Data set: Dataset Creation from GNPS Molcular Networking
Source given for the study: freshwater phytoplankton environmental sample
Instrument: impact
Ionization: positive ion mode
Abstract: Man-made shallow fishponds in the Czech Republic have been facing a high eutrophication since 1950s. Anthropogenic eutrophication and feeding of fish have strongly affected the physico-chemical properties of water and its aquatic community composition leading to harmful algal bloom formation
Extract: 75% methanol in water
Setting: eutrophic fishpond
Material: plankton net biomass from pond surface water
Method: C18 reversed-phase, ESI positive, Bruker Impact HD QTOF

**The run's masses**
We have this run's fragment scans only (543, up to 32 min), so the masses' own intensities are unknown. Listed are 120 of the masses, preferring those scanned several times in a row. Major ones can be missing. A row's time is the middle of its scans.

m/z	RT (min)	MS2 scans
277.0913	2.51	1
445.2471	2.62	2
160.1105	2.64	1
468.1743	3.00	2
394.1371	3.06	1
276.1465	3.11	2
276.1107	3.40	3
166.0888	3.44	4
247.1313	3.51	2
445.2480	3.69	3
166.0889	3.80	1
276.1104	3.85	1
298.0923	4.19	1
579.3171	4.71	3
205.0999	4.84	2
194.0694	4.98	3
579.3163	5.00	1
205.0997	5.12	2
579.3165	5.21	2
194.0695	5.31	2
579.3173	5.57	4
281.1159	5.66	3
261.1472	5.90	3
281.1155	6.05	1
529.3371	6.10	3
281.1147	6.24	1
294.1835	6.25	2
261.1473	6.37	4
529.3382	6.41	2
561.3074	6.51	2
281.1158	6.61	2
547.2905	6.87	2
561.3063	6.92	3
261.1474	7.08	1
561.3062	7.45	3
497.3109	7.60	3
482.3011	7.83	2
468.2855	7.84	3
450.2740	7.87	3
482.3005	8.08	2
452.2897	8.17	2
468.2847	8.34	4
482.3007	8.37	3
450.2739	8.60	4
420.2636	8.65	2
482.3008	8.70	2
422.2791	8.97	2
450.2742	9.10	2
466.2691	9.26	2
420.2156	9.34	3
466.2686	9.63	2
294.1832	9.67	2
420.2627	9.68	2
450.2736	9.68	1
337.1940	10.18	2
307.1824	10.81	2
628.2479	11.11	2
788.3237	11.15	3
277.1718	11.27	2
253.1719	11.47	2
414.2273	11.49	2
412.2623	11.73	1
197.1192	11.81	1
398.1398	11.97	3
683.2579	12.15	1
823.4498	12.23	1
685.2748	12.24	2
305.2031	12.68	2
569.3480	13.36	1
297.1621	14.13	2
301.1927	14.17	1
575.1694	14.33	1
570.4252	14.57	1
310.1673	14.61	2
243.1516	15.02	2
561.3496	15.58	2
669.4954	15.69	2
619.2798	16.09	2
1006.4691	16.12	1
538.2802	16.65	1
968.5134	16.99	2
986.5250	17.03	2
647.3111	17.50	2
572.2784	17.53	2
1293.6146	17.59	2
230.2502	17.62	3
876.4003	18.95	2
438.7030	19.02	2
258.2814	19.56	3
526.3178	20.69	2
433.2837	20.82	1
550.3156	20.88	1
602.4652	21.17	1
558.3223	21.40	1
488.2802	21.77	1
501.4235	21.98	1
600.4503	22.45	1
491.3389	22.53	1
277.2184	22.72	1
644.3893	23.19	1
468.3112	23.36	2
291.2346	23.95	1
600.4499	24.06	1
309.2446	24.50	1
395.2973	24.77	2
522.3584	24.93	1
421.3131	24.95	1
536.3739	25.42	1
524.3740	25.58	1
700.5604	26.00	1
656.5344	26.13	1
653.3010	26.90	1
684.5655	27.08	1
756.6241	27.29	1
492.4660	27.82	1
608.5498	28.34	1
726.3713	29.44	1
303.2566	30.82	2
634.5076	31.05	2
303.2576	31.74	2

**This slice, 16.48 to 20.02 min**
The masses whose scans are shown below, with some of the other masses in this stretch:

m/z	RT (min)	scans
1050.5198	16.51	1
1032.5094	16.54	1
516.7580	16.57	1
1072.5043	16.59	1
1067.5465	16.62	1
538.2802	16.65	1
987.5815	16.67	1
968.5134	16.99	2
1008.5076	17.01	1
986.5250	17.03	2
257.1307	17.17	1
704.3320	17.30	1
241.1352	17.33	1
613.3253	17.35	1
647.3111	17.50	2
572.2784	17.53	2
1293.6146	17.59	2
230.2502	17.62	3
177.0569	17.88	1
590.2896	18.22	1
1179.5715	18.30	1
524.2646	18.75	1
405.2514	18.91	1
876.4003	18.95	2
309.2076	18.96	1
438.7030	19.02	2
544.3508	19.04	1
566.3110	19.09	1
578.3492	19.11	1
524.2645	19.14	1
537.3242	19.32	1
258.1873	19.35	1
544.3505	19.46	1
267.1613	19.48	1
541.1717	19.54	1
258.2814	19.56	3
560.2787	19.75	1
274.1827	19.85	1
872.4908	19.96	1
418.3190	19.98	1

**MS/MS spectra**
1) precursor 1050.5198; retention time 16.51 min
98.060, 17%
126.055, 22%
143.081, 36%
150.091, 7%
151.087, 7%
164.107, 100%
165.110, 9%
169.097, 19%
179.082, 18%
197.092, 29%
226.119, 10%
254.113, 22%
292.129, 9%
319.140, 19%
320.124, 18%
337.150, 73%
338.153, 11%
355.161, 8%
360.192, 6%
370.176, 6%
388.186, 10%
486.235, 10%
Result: Ion formula probably C51H72N9O15+. Class: Peptidomimetics.
Peak formulas, by exact mass:
  98.060 C5H8NO+
  126.055 C6H8NO2+
  143.081 C6H11N2O2+
  150.091 C9H12NO+
  151.087 C8H11N2O+
  164.107 C10H14NO+
  169.097 C8H13N2O2+
  179.082 C9H11N2O2+
  197.092 C9H13N2O3+
  226.119 C10H16N3O3+

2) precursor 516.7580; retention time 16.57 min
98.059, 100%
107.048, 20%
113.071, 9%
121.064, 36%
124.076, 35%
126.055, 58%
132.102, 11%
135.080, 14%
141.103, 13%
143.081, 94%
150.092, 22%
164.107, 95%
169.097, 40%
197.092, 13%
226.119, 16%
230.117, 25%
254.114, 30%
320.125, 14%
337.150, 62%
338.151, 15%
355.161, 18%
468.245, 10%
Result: Low-mass fragments fit 150.092 C9H12NO+, 143.081 C6H11N2O2+, 141.103 C7H13N2O+, 132.102 C6H14NO2+, 113.071 C5H9N2O+. No confident formula. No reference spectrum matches.

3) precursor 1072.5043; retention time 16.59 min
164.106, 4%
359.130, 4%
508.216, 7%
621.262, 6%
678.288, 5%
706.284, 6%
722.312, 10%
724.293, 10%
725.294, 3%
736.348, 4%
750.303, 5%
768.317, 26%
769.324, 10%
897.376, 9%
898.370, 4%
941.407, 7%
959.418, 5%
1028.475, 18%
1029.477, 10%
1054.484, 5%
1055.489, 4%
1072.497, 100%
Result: Ion formula probably C51H71N9NaO15+. Class: Peptidomimetics.
Peak formulas, by exact mass:
  164.106 C8H12N4+•
  1054.484 C51H69N9NaO14+
  1055.489 C51H70N9NaO14+•
  1072.497 precursor
Candidates for C51H71N9O15 [M+Na]+, with the chance of each:
  Anabaenopeptilide 202A, CCC(C)C1NC(=O)C(Cc2ccc(O)c(C)c2)N(C)C(=O)C(C(C)O)N2C(=O)C(CCC2O)NC(=O)C(CCc2ccc(O)cc2)NC(=O)C(NC(=O)C(CCC(N)=O)NC(=O)C2CCCN2C=O)C(C)OC1=O, p=0.15
  CCC(C)C1NC(=O)C(Cc2ccc(OC)cc2)N(C)C(=O)C(C(C)O)N2C(=O)C(CCC2O)NC(=O)C(CCc2ccc(O)cc2)NC(=O)C(NC(=O)C(CCC(N)=O)NC(=O)C2CCCN2C=O)C(C)OC1=O, p=0.08
  not listed, p=0.77

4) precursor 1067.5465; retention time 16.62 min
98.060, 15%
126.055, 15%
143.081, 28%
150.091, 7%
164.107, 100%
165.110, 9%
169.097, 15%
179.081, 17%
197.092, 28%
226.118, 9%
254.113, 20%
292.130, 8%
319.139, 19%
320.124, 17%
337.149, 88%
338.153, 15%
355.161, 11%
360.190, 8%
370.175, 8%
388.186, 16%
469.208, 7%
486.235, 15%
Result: Ion formula probably C51H75N10O15+. Class: Peptidomimetics.
Peak formulas, by exact mass:
  98.060 C5H8NO+
  126.055 C6H8NO2+
  143.081 C6H11N2O2+
  150.091 C9H12NO+
  164.107 C10H14NO+
  169.097 C8H13N2O2+
  179.081 C9H11N2O2+
  197.092 C9H13N2O3+
  226.118 C10H16N3O3+
  254.113 C11H16N3O4+

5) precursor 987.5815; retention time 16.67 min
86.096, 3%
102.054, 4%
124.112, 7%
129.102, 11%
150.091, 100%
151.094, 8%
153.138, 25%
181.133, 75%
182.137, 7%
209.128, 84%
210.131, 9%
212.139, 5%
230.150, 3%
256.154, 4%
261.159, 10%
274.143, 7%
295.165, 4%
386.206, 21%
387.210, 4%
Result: Ion formula probably C49H79N8O13+.
Peak formulas, by exact mass:
  124.112 C8H14N+
  129.102 C6H13N2O+
  150.091 C9H12NO+
  153.138 C9H17N2+
  181.133 C10H17N2O+
  209.128 C11H17N2O2+
  212.139 C10H18N3O2+
  261.159 C15H21N2O2+
  274.143 C16H20NO3+

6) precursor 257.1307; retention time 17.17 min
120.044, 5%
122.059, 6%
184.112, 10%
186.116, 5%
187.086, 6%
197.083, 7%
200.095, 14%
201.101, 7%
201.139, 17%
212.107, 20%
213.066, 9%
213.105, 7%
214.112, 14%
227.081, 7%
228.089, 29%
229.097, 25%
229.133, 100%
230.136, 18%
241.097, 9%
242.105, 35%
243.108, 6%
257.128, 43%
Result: The ion is C15H17N2O2+.
Peak formulas, by exact mass:
  120.044 C7H6NO+
  122.059 C7H8NO+
  184.112 C13H14N+
  187.086 C11H11N2O+
  200.095 C12H12N2O+•
  201.139 C13H17N2+
  212.107 C14H14NO+
  213.066 C12H9N2O2+
  227.081 C13H11N2O2+
  228.089 C13H12N2O2+•
  229.097 C13H13N2O2+
  229.133 C14H17N2O+
  241.097 C14H13N2O2+
  242.105 C14H14N2O2+•
  257.128 precursor

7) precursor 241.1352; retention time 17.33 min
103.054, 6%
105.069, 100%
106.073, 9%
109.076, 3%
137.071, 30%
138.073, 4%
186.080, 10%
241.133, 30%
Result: Likely Benmoxin, CC(NNC(=O)c1ccccc1)c1ccccc1 or a close isomer (C15H16N2O, [M+H]+). Class: Benzene and substituted derivatives.
Peak formulas, by exact mass:
  103.054 C8H7+
  105.069 C8H9+
  137.071 C7H9N2O+
  241.133 precursor
Candidates for C15H16N2O [M+H]+, with the chance of each:
  Benmoxin, CC(NNC(=O)c1ccccc1)c1ccccc1, p=0.32
  not listed, p=0.68

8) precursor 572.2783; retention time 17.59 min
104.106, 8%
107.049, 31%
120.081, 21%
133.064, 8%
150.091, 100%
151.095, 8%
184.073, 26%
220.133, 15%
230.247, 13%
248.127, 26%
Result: Low-mass fragments fit 120.081 C8H10N+, 104.106 C5H14NO+. Often a marker: 120.081 (phenylalanine immonium); isomers are possible. No confident formula. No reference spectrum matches.

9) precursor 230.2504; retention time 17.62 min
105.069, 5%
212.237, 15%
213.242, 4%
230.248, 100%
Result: Ion C14H32NO+, likely [M+H]+ of C14H31NO; structure open.
Peak formulas, by exact mass:
  212.237 C14H30N+
  230.248 precursor
Candidates for C14H31NO [M+H]+, with the chance of each:
  12-(dimethylamino)dodecan-2-ol, CC(O)CCCCCCCCCCN(C)C, p=0.07
  12-(dimethylamino)dodecan-6-ol, CCCCCC(O)CCCCCCN(C)C, p=0.03
  not listed, p=0.90

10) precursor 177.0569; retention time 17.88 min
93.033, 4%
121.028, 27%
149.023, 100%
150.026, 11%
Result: The ion is C10H9O3+.
Peak formulas, by exact mass:
  93.033 C6H5O+
  121.028 C7H5O2+
  149.023 C8H5O3+
Candidates for C10H10O4 [M+H-H2O]+, with the chance of each:
  Monoethyl phthalate, CCOC(=O)c1ccccc1C(=O)O, p=0.35
  not listed, p=0.65

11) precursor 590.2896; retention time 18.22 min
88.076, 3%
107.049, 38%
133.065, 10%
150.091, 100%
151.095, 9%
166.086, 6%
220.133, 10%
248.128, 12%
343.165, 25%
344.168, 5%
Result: Ion C33H40N3O7+, likely [M+H]+ of C33H39N3O7; structure open.
Peak formulas, by exact mass:
  107.049 C7H7O+
  133.065 C9H9O+
  150.091 C9H12NO+
  166.086 C9H12NO2+
  220.133 C13H18NO2+
  248.128 C14H18NO3+
  343.165 C19H23N2O4+
Candidates for C33H39N3O7 [M+H]+, with the chance of each:
  CCCC(=O)NC(CCc1ccc(O)cc1)C(=O)NC(CCc1ccc(O)cc1)C(=O)NC(Cc1ccccc1)C(=O)O (in silico), p=0.21
  not listed, p=0.79

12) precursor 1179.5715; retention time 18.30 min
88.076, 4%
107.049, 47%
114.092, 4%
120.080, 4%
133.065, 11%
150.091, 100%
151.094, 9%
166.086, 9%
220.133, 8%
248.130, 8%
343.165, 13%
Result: Comes out with scan 11, and the two masses fit one molecule, C33H39N3O7, as [M+H]+ there and [2M+H]+ here. That would make the ion C66H79N6O14+.
Peak formulas, by exact mass:
  107.049 C7H7O+
  133.065 C9H9O+
  150.091 C9H12NO+
  166.086 C9H12NO2+
  220.133 C13H18NO2+

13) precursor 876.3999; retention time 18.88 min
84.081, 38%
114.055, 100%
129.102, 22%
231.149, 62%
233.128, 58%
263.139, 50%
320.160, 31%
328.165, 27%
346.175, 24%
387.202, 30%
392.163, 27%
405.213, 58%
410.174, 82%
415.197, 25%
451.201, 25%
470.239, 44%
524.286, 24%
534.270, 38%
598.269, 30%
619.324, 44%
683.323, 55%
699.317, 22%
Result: Low-mass fragments fit 114.055 C5H8NO2+, 84.081 C5H10N+. Often a marker: 84.081 (lysine or pipecolate immonium); isomers are possible. No confident formula. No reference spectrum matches.

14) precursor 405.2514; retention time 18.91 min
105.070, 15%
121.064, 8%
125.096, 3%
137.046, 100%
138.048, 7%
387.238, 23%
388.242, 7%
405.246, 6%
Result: Ion C21H33N4O4+, likely [M+H]+ of C21H32N4O4; structure open.
Peak formulas, by exact mass:
  105.070 C8H9+
  121.064 C8H9O+
  137.046 C5H5N4O+
  387.238 C21H31N4O3+
  405.246 precursor
Candidates for C21H32N4O4 [M+H]+, with the chance of each:
  O=C(O)CCCCCCCCCCCCCCC(=O)n1cnc2c(=O)[nH]cnc21 (in silico), p=0.07
  CCCCCCC(C(=O)CCCCCCCC(=O)O)n1cnc2c(=O)[nH]cnc21 (in silico), p=0.03
  not listed, p=0.90

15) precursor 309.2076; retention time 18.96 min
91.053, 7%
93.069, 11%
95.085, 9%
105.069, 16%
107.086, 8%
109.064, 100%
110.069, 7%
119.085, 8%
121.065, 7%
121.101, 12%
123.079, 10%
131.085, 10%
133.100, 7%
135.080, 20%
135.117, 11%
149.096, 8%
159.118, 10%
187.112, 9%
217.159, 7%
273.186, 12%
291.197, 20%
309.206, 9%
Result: The ion is C18H29O4+.
Peak formulas, by exact mass:
  91.053 C7H7+
  93.069 C7H9+
  95.085 C7H11+
  105.069 C8H9+
  107.086 C8H11+
  109.064 C7H9O+
  119.085 C9H11+
  121.065 C8H9O+
  121.101 C9H13+
  131.085 C10H11+
  133.100 C10H13+
  135.080 C9H11O+
  135.117 C10H15+
  149.096 C10H13O+
  217.159 C15H21O+
  273.186 C18H25O2+
  291.197 C18H27O3+
  309.206 precursor

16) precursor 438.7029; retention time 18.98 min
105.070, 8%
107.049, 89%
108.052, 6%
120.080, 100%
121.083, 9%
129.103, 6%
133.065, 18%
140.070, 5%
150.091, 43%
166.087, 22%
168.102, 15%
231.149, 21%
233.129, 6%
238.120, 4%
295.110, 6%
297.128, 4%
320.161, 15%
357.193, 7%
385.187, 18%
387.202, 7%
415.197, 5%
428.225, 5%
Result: Low-mass fragments fit 129.103 C6H13N2O+, 120.080 C8H10N+, 105.070 C8H9+. Often a marker: 120.080 (phenylalanine immonium); isomers are possible. No confident formula. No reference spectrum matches.

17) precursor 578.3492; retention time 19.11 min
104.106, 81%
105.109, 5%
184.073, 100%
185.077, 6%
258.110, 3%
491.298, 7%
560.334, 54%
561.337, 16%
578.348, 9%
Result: Ion C28H53NO9P+, likely [M+H]+ of C28H52NO9P; structure open. Class: Glycerophospholipids.
Peak formulas, by exact mass:
  104.106 C5H14NO+
  184.073 C5H15NO4P+
  560.334 C28H51NO8P+
  578.348 precursor

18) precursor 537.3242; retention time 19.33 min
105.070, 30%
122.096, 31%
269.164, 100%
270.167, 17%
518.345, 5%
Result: Ion formula probably C34H41N4O2+.
Peak formulas, by exact mass:
  105.070 C8H9+
  122.096 C8H12N+
  269.164 C17H21N2O+

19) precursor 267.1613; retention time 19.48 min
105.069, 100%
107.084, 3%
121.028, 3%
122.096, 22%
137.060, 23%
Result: Ion C15H23O4+, likely [M+H]+ of C15H22O4; structure open.
Peak formulas, by exact mass:
  105.069 C8H9+
  137.060 C8H9O2+

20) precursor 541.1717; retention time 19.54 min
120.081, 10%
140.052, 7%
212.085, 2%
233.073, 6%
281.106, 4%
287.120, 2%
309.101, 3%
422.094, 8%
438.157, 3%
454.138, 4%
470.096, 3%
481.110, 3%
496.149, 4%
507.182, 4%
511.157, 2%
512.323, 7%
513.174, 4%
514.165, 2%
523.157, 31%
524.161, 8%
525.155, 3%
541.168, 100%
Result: Ion C25H29N6O4S2+, likely [M+H]+ of C25H28N6O4S2; structure open.
Peak formulas, by exact mass:
  120.081 C8H10N+
  140.052 C7H10NS+
  212.085 C9H14N3OS+
  233.073 C12H13N2OS+
  438.157 C22H24N5O3S+
  454.138 C22H24N5O2S2+
  470.096 C21H20N5O4S2+
  481.110 C22H21N6O3S2+
  496.149 C24H26N5O3S2+
  507.182 C25H27N6O4S+
  511.157 C24H27N6O3S2+
  513.174 C24H29N6O3S2+
  523.157 C25H27N6O3S2+
  541.168 precursor

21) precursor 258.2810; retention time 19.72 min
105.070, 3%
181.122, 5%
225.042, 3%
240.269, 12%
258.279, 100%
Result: The ion is C16H36NO+.
Peak formulas, by exact mass:
  240.269 C16H34N+
  258.279 precursor
Candidates for C16H35NO [M+H]+, with the chance of each:
  16-aminohexadecan-1-ol, NCCCCCCCCCCCCCCCCO, p=0.24
  1-aminohexadecan-2-ol, CCCCCCCCCCCCCCC(O)CN, p=0.05
  not listed, p=0.71

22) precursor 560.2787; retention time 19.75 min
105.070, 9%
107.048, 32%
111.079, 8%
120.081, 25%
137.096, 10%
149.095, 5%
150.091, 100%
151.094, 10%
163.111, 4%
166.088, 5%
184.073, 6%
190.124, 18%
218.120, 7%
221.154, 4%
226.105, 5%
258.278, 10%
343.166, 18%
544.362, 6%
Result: Low-mass fragments fit 120.081 C8H10N+, 105.070 C8H9+. Often a marker: 120.081 (phenylalanine immonium); isomers are possible. No confident formula. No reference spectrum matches.

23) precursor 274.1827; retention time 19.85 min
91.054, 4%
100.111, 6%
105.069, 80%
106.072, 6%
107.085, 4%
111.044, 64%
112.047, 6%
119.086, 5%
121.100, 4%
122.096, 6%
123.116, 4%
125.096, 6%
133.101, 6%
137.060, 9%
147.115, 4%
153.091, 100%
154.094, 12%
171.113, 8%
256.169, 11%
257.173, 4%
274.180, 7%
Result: The ion is C17H24NO2+.
Peak formulas, by exact mass:
  100.111 C6H14N+
  105.069 C8H9+
  111.044 C6H7O2+
  119.086 C9H11+
  122.096 C8H12N+
  123.116 C9H15+
  125.096 C8H13O+
  133.101 C10H13+
  137.060 C8H9O2+
  153.091 C9H13O2+
  256.169 C17H22NO+
  274.180 precursor

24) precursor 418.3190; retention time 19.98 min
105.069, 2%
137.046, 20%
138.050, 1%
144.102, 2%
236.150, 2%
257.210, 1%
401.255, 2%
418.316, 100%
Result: Level 3: LDGTS 12:0 | C22H43NO6 | [M+H]+.
Peak formulas, by exact mass:
  105.069 C8H9+
  144.102 C7H14NO2+
  236.150 C10H22NO5+
  257.210 C15H29O3+
  418.316 precursor

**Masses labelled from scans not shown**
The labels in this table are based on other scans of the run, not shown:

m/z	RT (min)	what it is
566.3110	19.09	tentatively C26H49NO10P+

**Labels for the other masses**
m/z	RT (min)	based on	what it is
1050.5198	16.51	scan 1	tentatively C51H72N9O15+
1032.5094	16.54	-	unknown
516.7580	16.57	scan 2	unknown
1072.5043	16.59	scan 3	tentatively C51H71N9NaO15+
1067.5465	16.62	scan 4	tentatively C51H75N10O15+
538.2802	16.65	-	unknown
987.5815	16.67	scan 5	tentatively C49H79N8O13+
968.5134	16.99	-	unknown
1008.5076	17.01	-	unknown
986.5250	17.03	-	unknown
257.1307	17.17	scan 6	C15H17N2O2+
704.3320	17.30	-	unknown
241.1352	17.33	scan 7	likely Benmoxin or an isomer, C15H16N2O [M+H]+
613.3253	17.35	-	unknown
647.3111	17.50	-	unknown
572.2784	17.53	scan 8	unknown
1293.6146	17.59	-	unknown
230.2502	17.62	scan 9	probably C14H31NO [M+H]+
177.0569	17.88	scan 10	C10H9O3+
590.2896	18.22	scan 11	probably C33H39N3O7 [M+H]+
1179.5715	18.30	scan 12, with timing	probably [2M+H]+ of the molecule that gives 590.2896 (C33H39N3O7)
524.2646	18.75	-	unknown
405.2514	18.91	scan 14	probably C21H32N4O4 [M+H]+
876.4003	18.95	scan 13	unknown
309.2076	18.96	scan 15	C18H29O4+
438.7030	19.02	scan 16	unknown
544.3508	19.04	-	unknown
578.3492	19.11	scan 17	probably C28H52NO9P [M+H]+
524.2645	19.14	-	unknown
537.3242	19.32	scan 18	tentatively C34H41N4O2+
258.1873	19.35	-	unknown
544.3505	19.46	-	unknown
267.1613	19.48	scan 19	probably C15H22O4 [M+H]+
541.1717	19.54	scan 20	probably C25H28N6O4S2 [M+H]+
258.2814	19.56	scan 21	C16H36NO+
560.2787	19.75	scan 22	unknown
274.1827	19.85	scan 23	C17H24NO2+
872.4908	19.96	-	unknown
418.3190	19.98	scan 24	LDGTS 12:0, C22H43NO6 [M+H]+

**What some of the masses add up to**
- At 18.22 min, 2 masses probably come from one molecule, C33H39N3O7: 590.2896 [M+H]+ and 1179.5715 [2M+H]+.